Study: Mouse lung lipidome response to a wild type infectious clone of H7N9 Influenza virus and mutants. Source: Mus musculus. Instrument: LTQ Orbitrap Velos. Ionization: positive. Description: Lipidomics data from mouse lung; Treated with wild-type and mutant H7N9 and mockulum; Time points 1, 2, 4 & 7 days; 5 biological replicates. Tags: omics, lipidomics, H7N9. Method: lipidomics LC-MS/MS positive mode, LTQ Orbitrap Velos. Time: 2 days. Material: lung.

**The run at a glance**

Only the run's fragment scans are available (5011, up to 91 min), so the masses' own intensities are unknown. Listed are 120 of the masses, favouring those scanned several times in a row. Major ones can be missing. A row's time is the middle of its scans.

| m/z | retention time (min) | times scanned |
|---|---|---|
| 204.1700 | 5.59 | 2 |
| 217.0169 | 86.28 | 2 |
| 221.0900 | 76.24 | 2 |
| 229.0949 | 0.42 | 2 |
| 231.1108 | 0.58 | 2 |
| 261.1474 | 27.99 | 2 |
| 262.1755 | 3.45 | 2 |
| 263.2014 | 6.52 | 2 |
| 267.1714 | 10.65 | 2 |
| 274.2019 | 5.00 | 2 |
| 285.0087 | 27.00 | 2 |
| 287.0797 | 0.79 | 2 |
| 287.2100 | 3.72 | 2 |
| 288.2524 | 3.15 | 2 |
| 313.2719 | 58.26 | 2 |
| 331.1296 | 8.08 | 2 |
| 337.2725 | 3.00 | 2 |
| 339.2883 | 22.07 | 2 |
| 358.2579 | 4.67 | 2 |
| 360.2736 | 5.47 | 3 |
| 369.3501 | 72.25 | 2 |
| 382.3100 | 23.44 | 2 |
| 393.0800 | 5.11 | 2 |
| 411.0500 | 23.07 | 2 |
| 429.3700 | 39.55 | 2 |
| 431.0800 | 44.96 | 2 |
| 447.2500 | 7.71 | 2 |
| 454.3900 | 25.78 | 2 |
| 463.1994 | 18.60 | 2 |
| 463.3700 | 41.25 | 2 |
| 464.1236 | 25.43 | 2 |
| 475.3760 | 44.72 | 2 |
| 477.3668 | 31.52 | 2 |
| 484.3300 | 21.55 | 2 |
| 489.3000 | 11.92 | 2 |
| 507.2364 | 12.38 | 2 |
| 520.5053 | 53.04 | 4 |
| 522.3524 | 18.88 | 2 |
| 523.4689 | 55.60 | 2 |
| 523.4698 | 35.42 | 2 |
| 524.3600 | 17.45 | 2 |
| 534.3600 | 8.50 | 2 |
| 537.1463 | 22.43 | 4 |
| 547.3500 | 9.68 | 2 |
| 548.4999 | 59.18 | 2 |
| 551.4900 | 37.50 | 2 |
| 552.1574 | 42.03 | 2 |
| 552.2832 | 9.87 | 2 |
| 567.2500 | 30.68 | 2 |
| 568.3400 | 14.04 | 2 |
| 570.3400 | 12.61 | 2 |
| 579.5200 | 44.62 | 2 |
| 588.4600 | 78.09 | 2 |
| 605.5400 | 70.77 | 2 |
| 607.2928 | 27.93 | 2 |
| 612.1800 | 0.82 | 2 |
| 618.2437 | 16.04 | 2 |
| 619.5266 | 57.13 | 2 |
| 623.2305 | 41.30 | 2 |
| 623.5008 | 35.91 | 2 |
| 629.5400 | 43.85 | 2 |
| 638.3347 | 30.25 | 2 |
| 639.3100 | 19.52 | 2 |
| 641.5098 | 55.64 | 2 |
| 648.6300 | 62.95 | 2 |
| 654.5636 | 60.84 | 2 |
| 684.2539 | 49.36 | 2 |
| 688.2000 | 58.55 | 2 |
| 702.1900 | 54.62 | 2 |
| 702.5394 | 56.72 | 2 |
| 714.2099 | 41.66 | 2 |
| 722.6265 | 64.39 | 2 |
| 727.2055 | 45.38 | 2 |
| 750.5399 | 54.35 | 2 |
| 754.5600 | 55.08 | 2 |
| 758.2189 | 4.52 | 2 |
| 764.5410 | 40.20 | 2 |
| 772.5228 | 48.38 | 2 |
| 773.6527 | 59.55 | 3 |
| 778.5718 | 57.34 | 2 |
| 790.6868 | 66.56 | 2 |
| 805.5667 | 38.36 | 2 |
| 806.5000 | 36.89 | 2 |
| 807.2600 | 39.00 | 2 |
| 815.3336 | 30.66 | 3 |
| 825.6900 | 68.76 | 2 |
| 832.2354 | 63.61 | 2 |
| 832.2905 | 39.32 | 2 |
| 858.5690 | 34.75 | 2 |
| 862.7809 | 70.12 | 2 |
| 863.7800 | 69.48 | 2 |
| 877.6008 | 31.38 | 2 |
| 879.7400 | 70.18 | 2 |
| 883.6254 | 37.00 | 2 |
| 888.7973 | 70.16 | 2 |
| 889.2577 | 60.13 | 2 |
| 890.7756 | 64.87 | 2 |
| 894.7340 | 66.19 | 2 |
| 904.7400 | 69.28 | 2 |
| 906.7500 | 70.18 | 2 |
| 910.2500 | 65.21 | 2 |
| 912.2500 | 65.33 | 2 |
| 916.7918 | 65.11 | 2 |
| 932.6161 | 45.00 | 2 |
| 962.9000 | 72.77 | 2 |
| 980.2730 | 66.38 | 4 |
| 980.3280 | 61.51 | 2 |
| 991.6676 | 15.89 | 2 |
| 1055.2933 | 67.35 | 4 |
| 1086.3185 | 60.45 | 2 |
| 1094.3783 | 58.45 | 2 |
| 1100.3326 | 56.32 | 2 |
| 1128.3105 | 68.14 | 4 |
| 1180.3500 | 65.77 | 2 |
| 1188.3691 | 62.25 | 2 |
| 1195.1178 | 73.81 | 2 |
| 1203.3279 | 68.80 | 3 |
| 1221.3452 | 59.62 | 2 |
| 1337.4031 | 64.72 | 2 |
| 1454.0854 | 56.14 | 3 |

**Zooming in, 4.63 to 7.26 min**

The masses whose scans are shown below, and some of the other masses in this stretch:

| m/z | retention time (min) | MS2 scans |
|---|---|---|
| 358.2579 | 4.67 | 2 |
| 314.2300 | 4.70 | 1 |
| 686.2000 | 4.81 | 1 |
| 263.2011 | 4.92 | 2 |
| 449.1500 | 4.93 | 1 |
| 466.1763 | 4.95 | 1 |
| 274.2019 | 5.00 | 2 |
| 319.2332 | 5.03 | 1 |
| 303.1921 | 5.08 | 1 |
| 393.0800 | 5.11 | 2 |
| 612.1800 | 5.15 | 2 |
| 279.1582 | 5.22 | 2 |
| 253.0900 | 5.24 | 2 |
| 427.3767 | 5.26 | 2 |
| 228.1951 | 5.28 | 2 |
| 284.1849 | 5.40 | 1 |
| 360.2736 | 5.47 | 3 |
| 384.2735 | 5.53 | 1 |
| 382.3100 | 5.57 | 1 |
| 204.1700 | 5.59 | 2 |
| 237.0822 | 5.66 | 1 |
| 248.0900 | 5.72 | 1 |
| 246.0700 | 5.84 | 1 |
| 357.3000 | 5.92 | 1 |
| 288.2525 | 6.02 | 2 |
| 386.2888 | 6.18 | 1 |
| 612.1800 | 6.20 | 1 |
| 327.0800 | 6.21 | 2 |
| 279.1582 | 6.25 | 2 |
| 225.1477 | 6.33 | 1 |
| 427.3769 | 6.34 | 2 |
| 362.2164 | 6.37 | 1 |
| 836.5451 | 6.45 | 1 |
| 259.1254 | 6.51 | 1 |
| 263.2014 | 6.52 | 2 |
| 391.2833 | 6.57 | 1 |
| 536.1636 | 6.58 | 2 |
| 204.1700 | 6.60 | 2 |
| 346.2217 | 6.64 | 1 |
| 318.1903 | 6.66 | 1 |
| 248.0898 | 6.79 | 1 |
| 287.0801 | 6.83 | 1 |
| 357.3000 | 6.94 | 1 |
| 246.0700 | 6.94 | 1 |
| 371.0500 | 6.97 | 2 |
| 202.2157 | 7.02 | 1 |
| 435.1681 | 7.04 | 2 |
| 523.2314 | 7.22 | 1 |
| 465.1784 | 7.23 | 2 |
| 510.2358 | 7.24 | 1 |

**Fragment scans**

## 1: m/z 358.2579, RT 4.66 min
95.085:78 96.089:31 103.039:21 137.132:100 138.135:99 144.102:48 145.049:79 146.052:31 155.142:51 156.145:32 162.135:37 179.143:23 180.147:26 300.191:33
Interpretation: Ion formula probably C19H36NO5+. A better scan would help confirm this.
Peak assignments:
  179.143 C12H19O+
  155.142 C10H19O+
  145.049 C6H9O4+
  144.102 C7H14NO2+
  137.132 C10H17+
  103.039 C4H7O3+
  95.085 C7H11+

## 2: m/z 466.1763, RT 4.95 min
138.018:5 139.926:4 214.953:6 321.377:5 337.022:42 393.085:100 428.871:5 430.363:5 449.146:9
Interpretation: Tentative formulas, best first: C28H24N3O4+, score 0.12.

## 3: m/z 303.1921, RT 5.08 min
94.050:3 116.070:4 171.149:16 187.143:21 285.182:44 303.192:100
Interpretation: Mass differences fit H2O to 285.182. By mass alone: 116.070 C5H10NO2+.

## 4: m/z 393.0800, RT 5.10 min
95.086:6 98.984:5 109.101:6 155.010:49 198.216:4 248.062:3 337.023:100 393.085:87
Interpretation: By mass alone: 109.101 C8H13+, 95.086 C7H11+.

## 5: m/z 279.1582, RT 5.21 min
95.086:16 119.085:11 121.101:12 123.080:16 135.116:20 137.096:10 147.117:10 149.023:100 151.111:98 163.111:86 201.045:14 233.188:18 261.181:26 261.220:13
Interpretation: Likely formula C16H22O4 ([M+H]+, ion C16H23O4+).
Possible structures for C16H22O4 [M+H]+ (probability):
  Dibutyl phthalate, CCCCOC(=O)c1ccccc1C(=O)OCCCC 12%
  none of these 88%
Peak assignments:
  163.111 C11H15O+
  151.111 C10H15O+
  149.023 C8H5O3+
  147.117 C11H15+
  137.096 C9H13O+
  135.116 C10H15+
  123.080 C8H11O+
  121.101 C9H13+
  119.085 C9H11+
  95.086 C7H11+

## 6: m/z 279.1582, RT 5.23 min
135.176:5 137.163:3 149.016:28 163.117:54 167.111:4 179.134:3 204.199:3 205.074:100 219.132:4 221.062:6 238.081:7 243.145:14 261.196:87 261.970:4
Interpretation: Ion formula C16H23O4+; adduct and structure open. A better scan would help confirm this. Some main peaks are unassigned, so the spectrum may be mixed.

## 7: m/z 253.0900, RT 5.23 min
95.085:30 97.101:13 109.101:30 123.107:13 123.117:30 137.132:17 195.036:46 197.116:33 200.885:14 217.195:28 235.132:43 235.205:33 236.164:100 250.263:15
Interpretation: By mass alone: 123.117 C9H15+, 109.101 C8H13+, 97.101 C7H13+, 95.085 C7H11+.

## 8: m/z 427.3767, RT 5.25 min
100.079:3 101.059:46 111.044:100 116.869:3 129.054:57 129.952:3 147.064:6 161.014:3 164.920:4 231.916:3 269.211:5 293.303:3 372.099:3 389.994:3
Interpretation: Likely formula C26H50O4 ([M+H]+, ion C26H51O4+). Class: Fatty Acyls.
Possible structures for C26H50O4 [M+H]+ (probability):
  bis(8-methylnonyl) hexanedioate, CC(C)CCCCCCCOC(=O)CCCCC(=O)OCCCCCCCC(C)C 21%
  didecyl hexanedioate, CCCCCCCCCCOC(=O)CCCCC(=O)OCCCCCCCCCC 8%
  bis(5-methyl-2-propan-2-ylhexyl) hexanedioate, CC(C)CCC(COC(=O)CCCCC(=O)OCC(CCC(C)C)C(C)C)C(C)C 3%
  none of these 68%
Peak assignments:
  269.211 C16H29O3+
  147.064 C6H11O4+
  129.054 C6H9O3+
  111.044 C6H7O2+
  101.059 C5H9O2+

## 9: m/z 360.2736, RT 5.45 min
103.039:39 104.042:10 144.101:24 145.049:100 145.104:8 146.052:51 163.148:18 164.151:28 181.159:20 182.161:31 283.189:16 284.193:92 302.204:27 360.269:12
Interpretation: Ion formula probably C19H38NO5+. A better scan would help confirm this.

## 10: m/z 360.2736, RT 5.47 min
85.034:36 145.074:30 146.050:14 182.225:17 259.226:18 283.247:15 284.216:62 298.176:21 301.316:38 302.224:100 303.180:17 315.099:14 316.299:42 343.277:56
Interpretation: Ion formula probably C19H38NO5+. A better scan would help confirm this. Some main peaks are unassigned, so the spectrum may be mixed.

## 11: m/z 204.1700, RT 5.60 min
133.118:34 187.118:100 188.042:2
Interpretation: Ion formula C9H22N3O2+; adduct and structure open. A better scan would help confirm this. Some main peaks are unassigned, so the spectrum may be mixed.

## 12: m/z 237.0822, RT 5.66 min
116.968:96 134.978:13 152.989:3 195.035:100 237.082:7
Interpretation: Likely inorganic or metal-containing ion.

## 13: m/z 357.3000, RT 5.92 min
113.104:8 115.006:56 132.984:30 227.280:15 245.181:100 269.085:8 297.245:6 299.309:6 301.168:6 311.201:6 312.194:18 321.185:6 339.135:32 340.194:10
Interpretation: Ion formula probably C21H41O4+. A better scan would help confirm this. Some main peaks are unassigned, so the spectrum may be mixed.

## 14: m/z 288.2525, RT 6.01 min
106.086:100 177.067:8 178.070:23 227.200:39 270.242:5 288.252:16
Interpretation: Likely Lauryl diethanolamide, CCCCCCCCCCCC(=O)N(CCO)CCO or a close isomer (C16H33NO3, [M+H]+). Class: Fatty Acyls.
Possible structures for C16H33NO3 [M+H]+ (probability):
  Lauryl diethanolamide, CCCCCCCCCCCC(=O)N(CCO)CCO 43%
  none of these 57%
Peak assignments:
  288.252 C16H34NO3+ (precursor)
  270.242 C16H32NO2+ (loss of H2O)
  227.200 C14H27O2+ (loss of C2H7NO)
  106.086 C4H12NO2+

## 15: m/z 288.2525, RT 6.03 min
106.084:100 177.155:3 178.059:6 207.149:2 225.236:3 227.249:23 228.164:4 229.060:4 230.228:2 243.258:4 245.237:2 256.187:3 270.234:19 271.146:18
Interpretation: Ion formula probably C16H34NO3+. Some main peaks are unassigned, so the spectrum may be mixed.

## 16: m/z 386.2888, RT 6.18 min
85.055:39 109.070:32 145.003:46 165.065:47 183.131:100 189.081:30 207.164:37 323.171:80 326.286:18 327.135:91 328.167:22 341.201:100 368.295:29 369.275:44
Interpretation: Ion formula probably C21H40NO5+. A better scan would help confirm this. Some main peaks are unassigned, so the spectrum may be mixed.

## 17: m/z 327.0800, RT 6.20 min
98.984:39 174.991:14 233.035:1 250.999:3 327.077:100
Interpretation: Tentative formulas, best first: C9H21NaO9P+, score 0.17.

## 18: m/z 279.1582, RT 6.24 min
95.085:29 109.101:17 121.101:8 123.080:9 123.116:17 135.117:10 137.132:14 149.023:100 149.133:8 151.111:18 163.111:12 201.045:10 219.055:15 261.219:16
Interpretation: Likely formula C16H22O4 ([M+H]+, ion C16H23O4+).
Possible structures for C16H22O4 [M+H]+ (probability):
  Dibutyl phthalate, CCCCOC(=O)c1ccccc1C(=O)OCCCC 20%
  Diisobutyl phthalate, CC(C)COC(=O)c1ccccc1C(=O)OCC(C)C 9%
  Octyl hydrogen phthalate, CCCCCCCCOC(=O)c1ccccc1C(=O)O 5%
  MEHP, CCCCC(CC)COC(=O)c1ccccc1C(=O)O 4%
  Di-tert-butyl phthalate, CC(C)(C)OC(=O)c1ccccc1C(=O)OC(C)(C)C 3%
  none of these 59%
Peak assignments:
  163.111 C11H15O+
  151.111 C10H15O+
  149.133 C11H17+
  149.023 C8H5O3+
  137.132 C10H17+
  135.117 C10H15+
  123.116 C9H15+
  123.080 C8H11O+
  121.101 C9H13+
  109.101 C8H13+
  95.085 C7H11+

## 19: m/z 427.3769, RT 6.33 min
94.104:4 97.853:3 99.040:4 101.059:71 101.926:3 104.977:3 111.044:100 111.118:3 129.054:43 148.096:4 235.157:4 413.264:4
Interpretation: Likely formula C26H50O4 ([M+H]+, ion C26H51O4+).
Possible structures for C26H50O4 [M+H]+ (probability):
  bis(8-methylnonyl) hexanedioate, CC(C)CCCCCCCOC(=O)CCCCC(=O)OCCCCCCCC(C)C 21%
  didecyl hexanedioate, CCCCCCCCCCOC(=O)CCCCC(=O)OCCCCCCCCCC 8%
  bis(5-methyl-2-propan-2-ylhexyl) hexanedioate, CC(C)CCC(COC(=O)CCCCC(=O)OCC(CCC(C)C)C(C)C)C(C)C 3%
  none of these 68%
Peak assignments:
  129.054 C6H9O3+
  111.044 C6H7O2+
  101.059 C5H9O2+

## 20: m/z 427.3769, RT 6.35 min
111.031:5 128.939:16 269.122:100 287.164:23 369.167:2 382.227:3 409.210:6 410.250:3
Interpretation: Ion formula C26H51O4+; adduct and structure open. A better scan would help confirm this. Some main peaks are unassigned, so the spectrum may be mixed.

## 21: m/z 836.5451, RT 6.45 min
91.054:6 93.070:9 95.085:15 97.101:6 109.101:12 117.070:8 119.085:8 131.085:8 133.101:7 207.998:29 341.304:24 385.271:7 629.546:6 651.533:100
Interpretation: By mass alone: 133.101 C10H13+, 131.085 C10H11+, 119.085 C9H11+, 117.070 C9H9+, 109.101 C8H13+, 97.101 C7H13+, 95.085 C7H11+, 93.070 C7H9+, 91.054 C7H7+.

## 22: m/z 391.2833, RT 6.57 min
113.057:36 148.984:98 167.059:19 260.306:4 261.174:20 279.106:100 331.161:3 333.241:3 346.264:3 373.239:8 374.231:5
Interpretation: Ion formula probably C24H39O4+. A better scan would help confirm this. Some main peaks are unassigned, so the spectrum may be mixed.

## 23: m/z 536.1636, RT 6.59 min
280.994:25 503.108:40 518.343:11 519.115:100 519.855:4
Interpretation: Likely siloxane background ion. A better scan would help confirm this.

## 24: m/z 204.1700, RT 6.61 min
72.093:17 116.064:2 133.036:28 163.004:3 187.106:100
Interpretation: Ion formula C9H22N3O2+; adduct and structure open. A better scan would help confirm this. Some main peaks are unassigned, so the spectrum may be mixed.

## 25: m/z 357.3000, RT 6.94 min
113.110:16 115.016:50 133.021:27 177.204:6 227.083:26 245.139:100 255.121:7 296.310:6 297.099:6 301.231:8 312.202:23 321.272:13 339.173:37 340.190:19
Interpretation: Ion formula probably C21H41O4+. A better scan would help confirm this. Some main peaks are unassigned, so the spectrum may be mixed.

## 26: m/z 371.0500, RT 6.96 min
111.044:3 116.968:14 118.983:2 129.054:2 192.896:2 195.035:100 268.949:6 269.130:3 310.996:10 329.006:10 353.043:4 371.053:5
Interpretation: Tentative formulas, best first: C15H16FN2O4S2+, score 0.36.

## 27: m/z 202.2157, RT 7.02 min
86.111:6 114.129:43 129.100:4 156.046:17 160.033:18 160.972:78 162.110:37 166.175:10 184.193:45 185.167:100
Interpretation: Ion formula probably C12H28NO+. Some main peaks are unassigned, so the spectrum may be mixed.

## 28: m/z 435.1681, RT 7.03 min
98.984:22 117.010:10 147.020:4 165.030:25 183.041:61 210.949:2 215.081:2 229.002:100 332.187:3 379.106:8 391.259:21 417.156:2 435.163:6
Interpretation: Likely formula C19H32O7P2 ([M+H]+, ion C19H33O7P2+).
Possible structures for C19H32O7P2 [M+H]+ (probability):
  CC(C)(C)c1ccc(OP2OCC(CO)(COP(O)O)CO2)c(C(C)(C)C)c1 (in silico) 18%
  none of these 82%
Peak assignments:
  379.106 C15H25O7P2+ (loss of C4H8)
  229.002 C5H11O6P2+
  165.030 C5H10O4P+
  98.984 H4O4P+

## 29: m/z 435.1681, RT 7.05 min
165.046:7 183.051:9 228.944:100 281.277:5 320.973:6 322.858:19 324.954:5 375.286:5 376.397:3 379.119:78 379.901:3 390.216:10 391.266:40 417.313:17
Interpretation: Ion formula probably C19H33O7P2+. A better scan would help confirm this.

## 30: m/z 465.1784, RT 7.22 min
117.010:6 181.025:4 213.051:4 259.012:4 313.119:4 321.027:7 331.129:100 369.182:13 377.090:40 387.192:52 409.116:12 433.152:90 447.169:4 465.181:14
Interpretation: Mass differences fit CH4O to 433.152, C4H8 to 409.116.

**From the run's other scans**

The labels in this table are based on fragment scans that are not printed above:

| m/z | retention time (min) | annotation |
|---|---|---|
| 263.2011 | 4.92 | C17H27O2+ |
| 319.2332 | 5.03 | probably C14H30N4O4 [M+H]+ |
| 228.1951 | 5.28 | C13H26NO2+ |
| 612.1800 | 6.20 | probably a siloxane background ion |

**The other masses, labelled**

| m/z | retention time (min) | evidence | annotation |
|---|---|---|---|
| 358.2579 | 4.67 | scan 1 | tentatively C19H36NO5+ |
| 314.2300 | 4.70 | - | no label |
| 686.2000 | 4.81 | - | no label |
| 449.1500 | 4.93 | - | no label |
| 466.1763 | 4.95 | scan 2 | no label |
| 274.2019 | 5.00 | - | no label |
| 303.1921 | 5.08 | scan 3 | no label |
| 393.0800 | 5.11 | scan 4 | no label |
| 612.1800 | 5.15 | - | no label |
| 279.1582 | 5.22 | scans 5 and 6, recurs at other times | probably C16H22O4 [M+H]+ (perhaps background, or a peak's tail) |
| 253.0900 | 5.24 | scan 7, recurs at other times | no label (perhaps background, or a peak's tail) |
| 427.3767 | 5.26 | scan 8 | probably C26H50O4 [M+H]+ |
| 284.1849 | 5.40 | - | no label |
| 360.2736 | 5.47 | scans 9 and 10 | tentatively C19H38NO5+ |
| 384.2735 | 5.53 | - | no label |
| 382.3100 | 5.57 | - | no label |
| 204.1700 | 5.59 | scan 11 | probably C9H22N3O2+ (the spectrum may be mixed) |
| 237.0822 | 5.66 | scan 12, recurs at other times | probably an inorganic or metal-containing ion (perhaps background, or a peak's tail) |
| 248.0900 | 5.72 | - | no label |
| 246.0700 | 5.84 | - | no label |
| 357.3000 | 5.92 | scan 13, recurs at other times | tentatively C21H41O4+ (the spectrum may be mixed) (perhaps background, or a peak's tail) |
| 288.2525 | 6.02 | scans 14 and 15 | likely Lauryl diethanolamide or an isomer, C16H33NO3 [M+H]+, usually a lab contaminant |
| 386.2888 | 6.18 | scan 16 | tentatively C21H40NO5+ (the spectrum may be mixed) |
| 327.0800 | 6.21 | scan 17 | no label |
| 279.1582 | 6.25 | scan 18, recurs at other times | probably C16H22O4 [M+H]+ (perhaps background, or a peak's tail) |
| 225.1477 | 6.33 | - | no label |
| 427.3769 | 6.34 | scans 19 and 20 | probably C26H50O4 [M+H]+ |
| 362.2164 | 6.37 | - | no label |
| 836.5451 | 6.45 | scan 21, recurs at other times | no label (perhaps background, or a peak's tail) |
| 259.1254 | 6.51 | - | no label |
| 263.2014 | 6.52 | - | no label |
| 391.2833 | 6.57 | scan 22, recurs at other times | tentatively C24H39O4+ (the spectrum may be mixed) (perhaps background, or a peak's tail) |
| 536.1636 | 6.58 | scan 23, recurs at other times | probably a siloxane background ion (perhaps background, or a peak's tail) |
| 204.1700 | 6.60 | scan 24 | probably C9H22N3O2+ (the spectrum may be mixed) |
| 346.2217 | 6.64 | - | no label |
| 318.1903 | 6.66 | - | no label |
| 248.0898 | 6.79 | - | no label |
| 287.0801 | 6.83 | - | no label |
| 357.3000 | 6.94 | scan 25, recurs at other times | tentatively C21H41O4+ (the spectrum may be mixed) (perhaps background, or a peak's tail) |
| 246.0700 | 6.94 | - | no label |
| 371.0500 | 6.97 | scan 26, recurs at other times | no label (perhaps background, or a peak's tail) |
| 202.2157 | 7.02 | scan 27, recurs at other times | tentatively C12H28NO+ (the spectrum may be mixed) (perhaps background, or a peak's tail) |
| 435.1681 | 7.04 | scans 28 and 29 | probably C19H32O7P2 [M+H]+ |
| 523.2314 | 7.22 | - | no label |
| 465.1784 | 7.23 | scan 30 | no label |
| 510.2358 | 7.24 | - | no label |